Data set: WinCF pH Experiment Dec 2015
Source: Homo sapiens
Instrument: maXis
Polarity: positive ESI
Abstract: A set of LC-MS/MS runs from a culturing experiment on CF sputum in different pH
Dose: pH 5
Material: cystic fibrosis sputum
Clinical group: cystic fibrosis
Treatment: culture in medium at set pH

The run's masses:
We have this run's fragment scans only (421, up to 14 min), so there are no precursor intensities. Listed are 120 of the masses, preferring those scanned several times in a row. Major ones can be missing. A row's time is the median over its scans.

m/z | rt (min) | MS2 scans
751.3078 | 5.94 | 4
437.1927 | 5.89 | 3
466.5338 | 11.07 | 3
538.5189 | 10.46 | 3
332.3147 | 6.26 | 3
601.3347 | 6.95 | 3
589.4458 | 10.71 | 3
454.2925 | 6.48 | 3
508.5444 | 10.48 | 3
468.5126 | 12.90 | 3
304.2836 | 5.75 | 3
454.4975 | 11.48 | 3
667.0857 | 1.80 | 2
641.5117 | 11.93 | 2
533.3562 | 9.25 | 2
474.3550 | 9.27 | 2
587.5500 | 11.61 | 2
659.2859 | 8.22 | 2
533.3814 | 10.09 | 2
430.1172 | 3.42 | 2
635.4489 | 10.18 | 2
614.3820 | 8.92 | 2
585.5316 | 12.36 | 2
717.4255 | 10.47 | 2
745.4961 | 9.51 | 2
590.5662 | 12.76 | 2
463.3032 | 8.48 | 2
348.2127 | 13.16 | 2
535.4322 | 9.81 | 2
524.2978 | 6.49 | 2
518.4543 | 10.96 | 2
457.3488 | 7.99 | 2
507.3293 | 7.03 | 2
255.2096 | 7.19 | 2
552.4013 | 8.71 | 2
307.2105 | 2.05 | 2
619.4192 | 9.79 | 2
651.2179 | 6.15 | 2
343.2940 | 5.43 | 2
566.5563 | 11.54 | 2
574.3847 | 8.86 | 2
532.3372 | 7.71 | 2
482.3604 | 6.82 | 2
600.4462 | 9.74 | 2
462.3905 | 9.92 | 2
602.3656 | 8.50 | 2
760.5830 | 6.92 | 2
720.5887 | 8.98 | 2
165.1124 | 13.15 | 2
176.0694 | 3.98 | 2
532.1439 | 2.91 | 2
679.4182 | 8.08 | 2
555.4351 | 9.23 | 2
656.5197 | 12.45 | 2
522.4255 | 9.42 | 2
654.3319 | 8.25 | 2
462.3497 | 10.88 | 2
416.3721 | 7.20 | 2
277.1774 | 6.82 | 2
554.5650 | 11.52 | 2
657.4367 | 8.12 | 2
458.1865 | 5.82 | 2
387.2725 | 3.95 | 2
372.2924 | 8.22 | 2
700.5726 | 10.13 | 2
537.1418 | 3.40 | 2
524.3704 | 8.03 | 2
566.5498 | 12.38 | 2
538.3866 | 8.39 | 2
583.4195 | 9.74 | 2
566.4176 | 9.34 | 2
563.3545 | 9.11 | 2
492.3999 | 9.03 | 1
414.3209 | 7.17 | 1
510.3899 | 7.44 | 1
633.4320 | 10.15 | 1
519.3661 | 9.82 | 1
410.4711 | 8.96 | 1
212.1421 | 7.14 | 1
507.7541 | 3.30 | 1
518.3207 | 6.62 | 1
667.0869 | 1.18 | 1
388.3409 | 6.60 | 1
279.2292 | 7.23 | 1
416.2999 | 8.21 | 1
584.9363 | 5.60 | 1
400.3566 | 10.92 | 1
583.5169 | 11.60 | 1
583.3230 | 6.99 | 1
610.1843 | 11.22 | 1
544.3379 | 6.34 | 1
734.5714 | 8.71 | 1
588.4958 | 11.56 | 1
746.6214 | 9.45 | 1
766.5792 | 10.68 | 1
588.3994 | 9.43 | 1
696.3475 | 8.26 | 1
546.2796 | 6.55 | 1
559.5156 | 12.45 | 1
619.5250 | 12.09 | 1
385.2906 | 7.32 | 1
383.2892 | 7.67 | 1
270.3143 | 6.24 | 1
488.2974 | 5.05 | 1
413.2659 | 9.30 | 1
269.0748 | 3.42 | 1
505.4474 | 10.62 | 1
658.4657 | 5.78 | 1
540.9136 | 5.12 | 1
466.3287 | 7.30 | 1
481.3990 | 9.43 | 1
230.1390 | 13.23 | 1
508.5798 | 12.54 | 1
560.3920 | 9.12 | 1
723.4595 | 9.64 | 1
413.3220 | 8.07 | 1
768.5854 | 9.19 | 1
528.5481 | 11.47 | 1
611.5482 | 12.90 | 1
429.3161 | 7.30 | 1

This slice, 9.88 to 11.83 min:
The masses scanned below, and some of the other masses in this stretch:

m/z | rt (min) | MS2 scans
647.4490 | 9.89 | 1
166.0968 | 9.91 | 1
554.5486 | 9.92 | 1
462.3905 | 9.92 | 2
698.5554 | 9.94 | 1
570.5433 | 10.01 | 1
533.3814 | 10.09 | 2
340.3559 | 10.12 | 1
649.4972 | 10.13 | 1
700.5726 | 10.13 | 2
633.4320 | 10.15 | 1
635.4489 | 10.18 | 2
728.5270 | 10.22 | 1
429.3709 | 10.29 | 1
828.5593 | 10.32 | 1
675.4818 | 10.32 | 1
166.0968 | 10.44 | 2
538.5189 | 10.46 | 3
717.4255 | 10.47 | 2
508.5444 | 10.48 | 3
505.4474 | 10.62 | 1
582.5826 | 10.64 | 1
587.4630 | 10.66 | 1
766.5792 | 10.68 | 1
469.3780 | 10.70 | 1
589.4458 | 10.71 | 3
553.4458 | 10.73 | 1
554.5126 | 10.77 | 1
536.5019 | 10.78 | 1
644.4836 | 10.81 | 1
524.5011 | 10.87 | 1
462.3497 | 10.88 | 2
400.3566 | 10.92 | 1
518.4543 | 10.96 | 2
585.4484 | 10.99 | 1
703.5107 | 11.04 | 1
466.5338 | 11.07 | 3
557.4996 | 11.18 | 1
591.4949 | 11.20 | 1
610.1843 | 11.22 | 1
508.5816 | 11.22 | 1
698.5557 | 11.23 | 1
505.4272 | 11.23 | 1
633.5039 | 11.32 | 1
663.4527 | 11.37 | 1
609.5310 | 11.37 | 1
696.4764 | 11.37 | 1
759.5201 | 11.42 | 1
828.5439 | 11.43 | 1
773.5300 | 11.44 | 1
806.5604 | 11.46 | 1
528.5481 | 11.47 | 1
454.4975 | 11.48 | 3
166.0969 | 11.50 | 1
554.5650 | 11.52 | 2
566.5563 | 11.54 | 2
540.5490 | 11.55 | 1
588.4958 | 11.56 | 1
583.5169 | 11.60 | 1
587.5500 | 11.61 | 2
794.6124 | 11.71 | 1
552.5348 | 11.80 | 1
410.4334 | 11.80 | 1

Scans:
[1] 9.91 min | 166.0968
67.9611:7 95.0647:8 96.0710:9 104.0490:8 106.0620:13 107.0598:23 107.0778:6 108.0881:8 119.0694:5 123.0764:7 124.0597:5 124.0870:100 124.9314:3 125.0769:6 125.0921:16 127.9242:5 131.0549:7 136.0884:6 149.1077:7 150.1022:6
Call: Likely formula C8H11N3O ([M+H]+, ion C8H12N3O+). Confidence 0.79.
Fragment ions: 124.0870 = C6H10N3+ (loss of C2H2O); 107.0598 = C6H7N2+ (loss of C2H5NO); 104.0490 = C7H6N+ (loss of CH6N2O)
Chance of each structure for C8H11N3O [M+H]+: CC(=O)Nc1cc(C)cc(N)n1 (in silico) (4%); CC(=O)Nc1ccc(C)c(N)n1 (in silico) (3%); CC(=O)Nc1nc(N)ccc1C (in silico) (3%); something else (90%)

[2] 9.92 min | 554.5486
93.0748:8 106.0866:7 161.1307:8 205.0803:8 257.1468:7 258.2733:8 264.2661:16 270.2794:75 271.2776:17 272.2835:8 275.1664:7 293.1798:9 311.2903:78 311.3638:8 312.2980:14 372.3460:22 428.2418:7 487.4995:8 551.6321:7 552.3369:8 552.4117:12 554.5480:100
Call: Best ion formula, uncertain: C35H72NO3+.

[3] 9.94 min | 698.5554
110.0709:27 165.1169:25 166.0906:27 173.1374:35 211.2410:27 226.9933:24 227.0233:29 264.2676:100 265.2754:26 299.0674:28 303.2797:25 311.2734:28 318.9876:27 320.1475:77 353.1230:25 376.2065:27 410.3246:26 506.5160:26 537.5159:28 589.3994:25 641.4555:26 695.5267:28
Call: Lipid: HexCer 18:1;O2/16:1 (C40H75NO8, [M+H]+).
Fragment ions: 410.3246 = C24H44NO4+; 320.1475 = C17H22NO5+; 311.2734 = C23H35+; 264.2676 = C18H34N+; 211.2410 = C15H31+

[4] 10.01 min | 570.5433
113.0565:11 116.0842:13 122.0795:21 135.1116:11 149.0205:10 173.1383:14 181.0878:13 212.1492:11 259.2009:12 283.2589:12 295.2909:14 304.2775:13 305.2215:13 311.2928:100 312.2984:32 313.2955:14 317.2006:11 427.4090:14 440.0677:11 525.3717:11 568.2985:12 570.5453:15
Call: By mass alone: 173.1383 C7H17N4O+, 135.1116 C5H15N2O2+.

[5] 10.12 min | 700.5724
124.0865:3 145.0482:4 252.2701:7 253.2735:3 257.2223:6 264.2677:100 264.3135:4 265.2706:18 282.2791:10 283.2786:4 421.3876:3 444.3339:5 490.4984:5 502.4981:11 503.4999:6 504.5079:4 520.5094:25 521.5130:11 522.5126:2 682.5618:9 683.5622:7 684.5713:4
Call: C40H77NO8, [M+H]+: HexCer 18:1;O2/16:0 or an isomer (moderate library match).
Fragment ions: 682.5618 = C40H76NO7+ (loss of H2O); 520.5094 = C34H66NO2+; 502.4981 = C34H64NO+; 282.2791 = C18H36NO+; 264.2677 = C18H34N+

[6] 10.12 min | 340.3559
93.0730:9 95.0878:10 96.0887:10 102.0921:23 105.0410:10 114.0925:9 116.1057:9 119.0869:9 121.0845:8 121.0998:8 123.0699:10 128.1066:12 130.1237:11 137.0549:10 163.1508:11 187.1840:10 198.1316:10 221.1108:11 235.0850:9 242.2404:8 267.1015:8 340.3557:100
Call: By mass alone: 121.0845 C5H13O3+, 102.0921 C5H12NO+.

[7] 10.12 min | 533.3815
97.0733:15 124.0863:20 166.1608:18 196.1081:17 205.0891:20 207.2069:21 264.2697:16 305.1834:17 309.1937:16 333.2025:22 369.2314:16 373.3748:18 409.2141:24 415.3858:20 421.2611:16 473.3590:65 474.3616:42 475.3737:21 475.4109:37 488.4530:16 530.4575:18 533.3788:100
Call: Mass differences fit C2H4O2 to 473.3590.

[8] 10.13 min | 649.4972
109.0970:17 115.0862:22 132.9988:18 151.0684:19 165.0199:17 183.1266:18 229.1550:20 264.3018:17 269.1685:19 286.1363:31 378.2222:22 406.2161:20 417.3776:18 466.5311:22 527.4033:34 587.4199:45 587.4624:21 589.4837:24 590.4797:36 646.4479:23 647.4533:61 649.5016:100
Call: By mass alone: 115.0862 C5H11N2O+.

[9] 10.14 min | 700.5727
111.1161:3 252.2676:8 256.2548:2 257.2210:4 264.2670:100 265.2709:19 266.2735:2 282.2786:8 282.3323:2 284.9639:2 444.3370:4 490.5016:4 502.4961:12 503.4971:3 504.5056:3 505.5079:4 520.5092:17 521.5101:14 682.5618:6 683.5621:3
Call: A weak lead: HexCer 34:1;O2, C40H77NO8, [M+H]+. Confidence 0.60.
Fragment ions: 682.5618 = C40H76NO7+ (loss of H2O); 520.5092 = C34H66NO2+; 502.4961 = C34H64NO+; 282.2786 = C18H36NO+; 264.2670 = C18H34N+; 252.2676 = C17H34N+

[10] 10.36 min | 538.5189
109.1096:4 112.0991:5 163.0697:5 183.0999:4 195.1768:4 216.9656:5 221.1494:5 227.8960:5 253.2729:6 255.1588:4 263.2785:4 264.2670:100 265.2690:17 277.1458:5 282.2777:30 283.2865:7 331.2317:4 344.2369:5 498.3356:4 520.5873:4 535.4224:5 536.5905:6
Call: Level 3: Cer 18:1;O2/16:0 | C34H67NO3 | [M+H]+.
Fragment ions: 282.2777 = C18H36NO+; 264.2670 = C18H34N+; 183.0999 = C10H15O3+

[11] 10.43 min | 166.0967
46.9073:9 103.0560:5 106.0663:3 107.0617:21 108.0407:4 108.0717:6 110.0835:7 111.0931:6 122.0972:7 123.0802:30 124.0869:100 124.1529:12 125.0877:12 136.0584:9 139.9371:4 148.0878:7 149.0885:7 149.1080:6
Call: Likely formula C8H11N3O ([M+H]+, ion C8H12N3O+). Confidence 0.94.
Fragment ions: 124.0869 = C6H10N3+ (loss of C2H2O)
Chance of each structure for C8H11N3O [M+H]+: CC(=O)Nc1c(N)cccc1N (in silico) (6%); CC(=O)Nc1ccc(C)c(N)n1 (in silico) (4%); CC(=O)Nc1nc(N)ccc1C (in silico) (4%); something else (86%)

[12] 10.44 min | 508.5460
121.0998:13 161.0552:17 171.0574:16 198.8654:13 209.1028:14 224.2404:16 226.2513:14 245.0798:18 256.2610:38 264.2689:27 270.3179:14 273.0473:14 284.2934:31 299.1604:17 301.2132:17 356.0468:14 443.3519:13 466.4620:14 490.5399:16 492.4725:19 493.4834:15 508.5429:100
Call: Best ion formula, uncertain: C34H70NO+. The call may need more than this one scan. Much of the strong signal is not assigned to this ion.

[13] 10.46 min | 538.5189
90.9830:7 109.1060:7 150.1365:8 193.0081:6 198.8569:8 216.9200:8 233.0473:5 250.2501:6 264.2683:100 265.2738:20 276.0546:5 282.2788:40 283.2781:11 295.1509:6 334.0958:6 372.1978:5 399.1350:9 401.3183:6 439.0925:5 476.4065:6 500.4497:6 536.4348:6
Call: Fragments are those of a ceramide. Mass fits Cer 18:1;O2/16:0, C34H67NO3, as [M+H]+. Double-bond positions are not determined.
Fragment ions: 282.2788 = C18H36NO+; 264.2683 = C18H34N+

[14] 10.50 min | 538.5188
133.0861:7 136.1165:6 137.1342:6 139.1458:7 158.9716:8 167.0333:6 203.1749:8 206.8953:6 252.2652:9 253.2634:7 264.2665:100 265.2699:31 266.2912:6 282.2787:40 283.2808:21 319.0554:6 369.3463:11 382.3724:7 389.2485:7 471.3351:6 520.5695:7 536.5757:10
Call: ceramide; Cer 18:1;O2/16:0; C34H67NO3; [M+H]+.
Fragment ions: 282.2787 = C18H36NO+; 264.2665 = C18H34N+

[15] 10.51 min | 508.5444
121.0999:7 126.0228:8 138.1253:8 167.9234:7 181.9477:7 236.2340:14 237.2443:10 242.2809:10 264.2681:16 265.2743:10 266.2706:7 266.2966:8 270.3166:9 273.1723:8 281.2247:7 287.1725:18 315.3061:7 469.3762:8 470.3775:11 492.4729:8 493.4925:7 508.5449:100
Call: Best ion formula, uncertain: C34H70NO+. The call may need more than this one scan.

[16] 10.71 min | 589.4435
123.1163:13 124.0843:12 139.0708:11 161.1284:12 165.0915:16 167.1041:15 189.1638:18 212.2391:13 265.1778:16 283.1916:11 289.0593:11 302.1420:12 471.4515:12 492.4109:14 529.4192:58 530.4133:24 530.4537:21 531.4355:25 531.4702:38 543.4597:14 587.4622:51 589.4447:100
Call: By mass alone: 165.0915 C10H13O2+, 123.1163 C9H15+.

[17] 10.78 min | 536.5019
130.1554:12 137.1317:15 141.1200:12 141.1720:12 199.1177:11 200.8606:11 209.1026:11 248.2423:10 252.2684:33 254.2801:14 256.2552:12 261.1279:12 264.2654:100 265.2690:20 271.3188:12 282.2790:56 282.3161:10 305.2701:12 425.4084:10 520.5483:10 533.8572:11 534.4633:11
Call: Lipid: Cer 18:1;O2/16:1 (C34H65NO3, [M+H]+).
Fragment ions: 305.2701 = C20H35NO+•; 282.3161 = C19H40N+; 282.2790 = C18H36NO+; 252.2684 = C17H34N+; 137.1317 = C10H17+

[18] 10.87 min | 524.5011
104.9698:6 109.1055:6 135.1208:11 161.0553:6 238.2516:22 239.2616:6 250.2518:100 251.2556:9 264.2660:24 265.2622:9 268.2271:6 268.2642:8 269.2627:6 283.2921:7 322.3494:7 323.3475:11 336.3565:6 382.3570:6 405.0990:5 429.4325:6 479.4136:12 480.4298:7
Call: Composition C33H66NO3+; not identified further. Confidence 0.91.
Fragment ions: 268.2642 = C17H34NO+; 268.2271 = C16H30NO2+; 264.2660 = C18H34N+; 250.2518 = C17H32N+; 238.2516 = C16H32N+

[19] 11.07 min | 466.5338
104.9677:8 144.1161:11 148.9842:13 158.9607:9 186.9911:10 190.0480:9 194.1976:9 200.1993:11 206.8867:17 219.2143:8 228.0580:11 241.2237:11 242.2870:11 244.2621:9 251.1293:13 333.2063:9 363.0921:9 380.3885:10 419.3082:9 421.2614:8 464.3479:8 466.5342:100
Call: Best ion formula, uncertain: C32H68N+. This scan alone may not settle the call. Much of the strong signal is not assigned to this ion.

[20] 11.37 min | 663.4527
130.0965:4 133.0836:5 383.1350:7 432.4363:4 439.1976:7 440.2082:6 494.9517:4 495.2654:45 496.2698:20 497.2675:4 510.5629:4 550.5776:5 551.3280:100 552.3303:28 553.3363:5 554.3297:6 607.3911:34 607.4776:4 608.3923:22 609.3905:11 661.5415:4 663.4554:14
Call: Formula C42H63O4P, ion [M+H]+. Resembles Tris(2,4-di-tert-butylphenyl)phosphate (CC(C)(C)c1ccc(OP(=O)(Oc2ccc(C(C)(C)C)cc2C(C)(C)C)Oc2ccc(C(C)(C)C)cc2C(C)(C)C)c(C(C)(C)C)c1) but not peak for peak; possibly an isomer. Class: Organic phosphoric acids and derivatives.
Fragment ions: 663.4554 = C42H64O4P+ precursor; 608.3923 = C38H57O4P+•; 607.3911 = C38H56O4P+ (loss of C4H8); 551.3280 = C34H48O4P+; 495.2654 = C30H40O4P+

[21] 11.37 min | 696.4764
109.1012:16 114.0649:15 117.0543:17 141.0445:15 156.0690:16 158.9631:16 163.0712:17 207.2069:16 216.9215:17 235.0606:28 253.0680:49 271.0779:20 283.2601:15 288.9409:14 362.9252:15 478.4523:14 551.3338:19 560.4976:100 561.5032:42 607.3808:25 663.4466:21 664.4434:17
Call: By mass alone: 117.0543 C5H9O3+, 114.0649 C4H8N3O+, 109.1012 C8H13+.

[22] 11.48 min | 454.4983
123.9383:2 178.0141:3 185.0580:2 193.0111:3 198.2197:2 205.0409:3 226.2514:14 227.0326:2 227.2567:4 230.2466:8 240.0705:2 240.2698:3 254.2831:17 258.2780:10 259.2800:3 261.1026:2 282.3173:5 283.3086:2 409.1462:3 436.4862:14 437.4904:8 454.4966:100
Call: Likely formula C30H63NO ([M+H]+, ion C30H64NO+). This scan alone may not settle the call. Confidence 0.73.
Fragment ions: 454.4966 = C30H64NO+ precursor; 436.4862 = C30H62N+ (loss of H2O); 258.2780 = C16H36NO+; 254.2831 = C17H36N+; 230.2466 = C14H32NO+; 226.2514 = C15H32N+; 198.2197 = C13H28N+
Chance of each structure for C30H63NO [M+H]+: N-tetradecylhexadecan-1-amine oxide, CCCCCCCCCCCCCCCC[NH+]([O-])CCCCCCCCCCCCCC (18%); N-ethyl-N-tetradecyltetradecan-1-amine oxide, CCCCCCCCCCCCCC[N+]([O-])(CC)CCCCCCCCCCCCCC (8%); something else (74%)

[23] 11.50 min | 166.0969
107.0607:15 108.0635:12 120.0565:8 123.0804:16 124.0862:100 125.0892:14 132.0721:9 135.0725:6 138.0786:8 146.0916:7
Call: Likely formula C8H11N3O ([M+H]+, ion C8H12N3O+). Confidence 0.93.
Fragment ions: 124.0862 = C6H10N3+ (loss of C2H2O); 107.0607 = C6H7N2+ (loss of C2H5NO)
Chance of each structure for C8H11N3O [M+H]+: N-(4,6-dimethylpyrimidin-2-yl)acetamide, CC(=O)Nc1nc(C)cc(C)n1 (15%); something else (85%)

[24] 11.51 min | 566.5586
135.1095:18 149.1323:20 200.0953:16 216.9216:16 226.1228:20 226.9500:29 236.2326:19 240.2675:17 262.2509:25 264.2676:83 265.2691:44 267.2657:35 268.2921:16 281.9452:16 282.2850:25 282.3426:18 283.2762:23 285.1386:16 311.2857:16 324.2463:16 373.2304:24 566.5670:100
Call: By mass alone: 149.1323 C11H17+.

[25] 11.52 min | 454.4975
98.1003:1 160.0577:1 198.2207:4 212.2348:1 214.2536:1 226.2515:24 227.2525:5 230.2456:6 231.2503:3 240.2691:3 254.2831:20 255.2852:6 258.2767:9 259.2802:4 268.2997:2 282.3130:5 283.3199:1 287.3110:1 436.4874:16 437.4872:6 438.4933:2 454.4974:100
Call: Likely formula C30H63NO ([M+H]+, ion C30H64NO+). Confidence 0.93. Likely class: Organonitrogen compounds.
Fragment ions: 454.4974 = C30H64NO+ precursor; 436.4874 = C30H62N+ (loss of H2O); 282.3130 = C19H40N+; 268.2997 = C18H38N+; 258.2767 = C16H36NO+; 254.2831 = C17H36N+; 240.2691 = C16H34N+; 230.2456 = C14H32NO+; 226.2515 = C15H32N+; 214.2536 = C14H32N+; 198.2207 = C13H28N+
Chance of each structure for C30H63NO [M+H]+: N-tetradecylhexadecan-1-amine oxide, CCCCCCCCCCCCCCCC[NH+]([O-])CCCCCCCCCCCCCC (27%); CCCCCCCCCCCCCCCCCC[NH+]([O-])CCCCCCCCCCCC (in silico) (3%); something else (70%)

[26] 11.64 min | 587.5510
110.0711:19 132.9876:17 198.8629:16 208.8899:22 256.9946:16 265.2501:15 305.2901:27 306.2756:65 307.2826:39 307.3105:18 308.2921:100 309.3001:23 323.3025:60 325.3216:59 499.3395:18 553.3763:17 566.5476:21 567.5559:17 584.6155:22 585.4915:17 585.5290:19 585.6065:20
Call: Best ion formula, uncertain: C38H71N2O2+. This scan alone may not settle the call. Much of the strong signal is not assigned to this ion.

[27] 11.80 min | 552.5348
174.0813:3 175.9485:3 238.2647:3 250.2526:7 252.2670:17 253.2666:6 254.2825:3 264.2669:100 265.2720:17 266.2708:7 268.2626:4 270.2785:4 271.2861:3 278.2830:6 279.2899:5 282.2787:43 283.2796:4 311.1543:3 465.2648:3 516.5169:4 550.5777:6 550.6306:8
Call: Lipid: Cer 18:1;O2/17:0 (C35H69NO3, [M+H]+).
Fragment ions: 282.2787 = C18H36NO+; 278.2830 = C19H36N+; 270.2785 = C17H36NO+; 264.2669 = C18H34N+; 252.2670 = C17H34N+; 250.2526 = C17H32N+

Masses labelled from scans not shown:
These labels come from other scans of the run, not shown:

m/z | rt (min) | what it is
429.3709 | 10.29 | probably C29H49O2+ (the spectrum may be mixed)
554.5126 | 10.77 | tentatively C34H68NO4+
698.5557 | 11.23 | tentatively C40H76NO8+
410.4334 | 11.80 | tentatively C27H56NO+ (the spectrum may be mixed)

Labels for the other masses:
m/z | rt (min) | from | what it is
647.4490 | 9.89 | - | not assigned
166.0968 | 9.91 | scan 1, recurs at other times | probably C8H11N3O [M+H]+ (perhaps background, or a peak's tail)
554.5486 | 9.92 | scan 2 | tentatively C35H72NO3+
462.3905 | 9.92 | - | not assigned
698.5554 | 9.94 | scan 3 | HexCer 18:1;O2/16:1, C40H75NO8 [M+H]+
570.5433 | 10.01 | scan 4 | not assigned
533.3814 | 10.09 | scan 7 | not assigned
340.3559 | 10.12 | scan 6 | not assigned
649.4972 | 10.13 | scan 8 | not assigned
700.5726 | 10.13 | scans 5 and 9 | tentatively HexCer 18:1;O2/16:0 or an isomer, C40H77NO8 [M+H]+
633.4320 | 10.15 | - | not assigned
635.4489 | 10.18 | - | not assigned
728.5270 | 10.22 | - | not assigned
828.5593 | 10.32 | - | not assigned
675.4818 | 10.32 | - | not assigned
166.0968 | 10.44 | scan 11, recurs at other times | probably C8H11N3O [M+H]+ (perhaps background, or a peak's tail)
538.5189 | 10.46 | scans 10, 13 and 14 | Cer 18:1;O2/16:0, C34H67NO3 [M+H]+
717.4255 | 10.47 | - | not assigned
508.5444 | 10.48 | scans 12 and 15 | tentatively C34H70NO+ (the spectrum may be mixed)
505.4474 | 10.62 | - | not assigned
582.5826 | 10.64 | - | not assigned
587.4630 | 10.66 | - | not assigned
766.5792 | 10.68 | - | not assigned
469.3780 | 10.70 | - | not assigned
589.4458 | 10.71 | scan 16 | not assigned
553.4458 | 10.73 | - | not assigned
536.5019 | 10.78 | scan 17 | Cer 18:1;O2/16:1, C34H65NO3 [M+H]+
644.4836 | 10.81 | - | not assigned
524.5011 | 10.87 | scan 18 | C33H66NO3+
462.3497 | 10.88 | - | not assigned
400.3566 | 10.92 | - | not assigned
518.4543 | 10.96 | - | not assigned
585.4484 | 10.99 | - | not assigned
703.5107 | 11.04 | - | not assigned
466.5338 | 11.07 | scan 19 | tentatively C32H68N+ (the spectrum may be mixed)
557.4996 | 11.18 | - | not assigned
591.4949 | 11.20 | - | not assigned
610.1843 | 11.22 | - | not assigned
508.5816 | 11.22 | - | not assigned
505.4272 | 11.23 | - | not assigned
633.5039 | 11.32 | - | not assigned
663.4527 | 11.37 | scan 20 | tentatively Tris(2,4-di-tert-butylphenyl)phosphate or an isomer, C42H63O4P [M+H]+, usually a lab contaminant
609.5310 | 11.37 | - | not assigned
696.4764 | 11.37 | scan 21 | not assigned
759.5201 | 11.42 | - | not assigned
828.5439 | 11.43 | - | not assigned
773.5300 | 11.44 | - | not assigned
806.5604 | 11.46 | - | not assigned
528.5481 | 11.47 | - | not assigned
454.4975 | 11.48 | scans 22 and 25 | probably C30H63NO [M+H]+
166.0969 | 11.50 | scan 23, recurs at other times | probably C8H11N3O [M+H]+ (perhaps background, or a peak's tail)
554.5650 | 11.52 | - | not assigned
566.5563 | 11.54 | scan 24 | not assigned
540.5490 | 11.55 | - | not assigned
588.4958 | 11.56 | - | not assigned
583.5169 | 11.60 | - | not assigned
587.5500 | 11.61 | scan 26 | tentatively C38H71N2O2+ (the spectrum may be mixed)
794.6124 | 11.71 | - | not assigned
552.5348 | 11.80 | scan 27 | Cer 18:1;O2/17:0, C35H69NO3 [M+H]+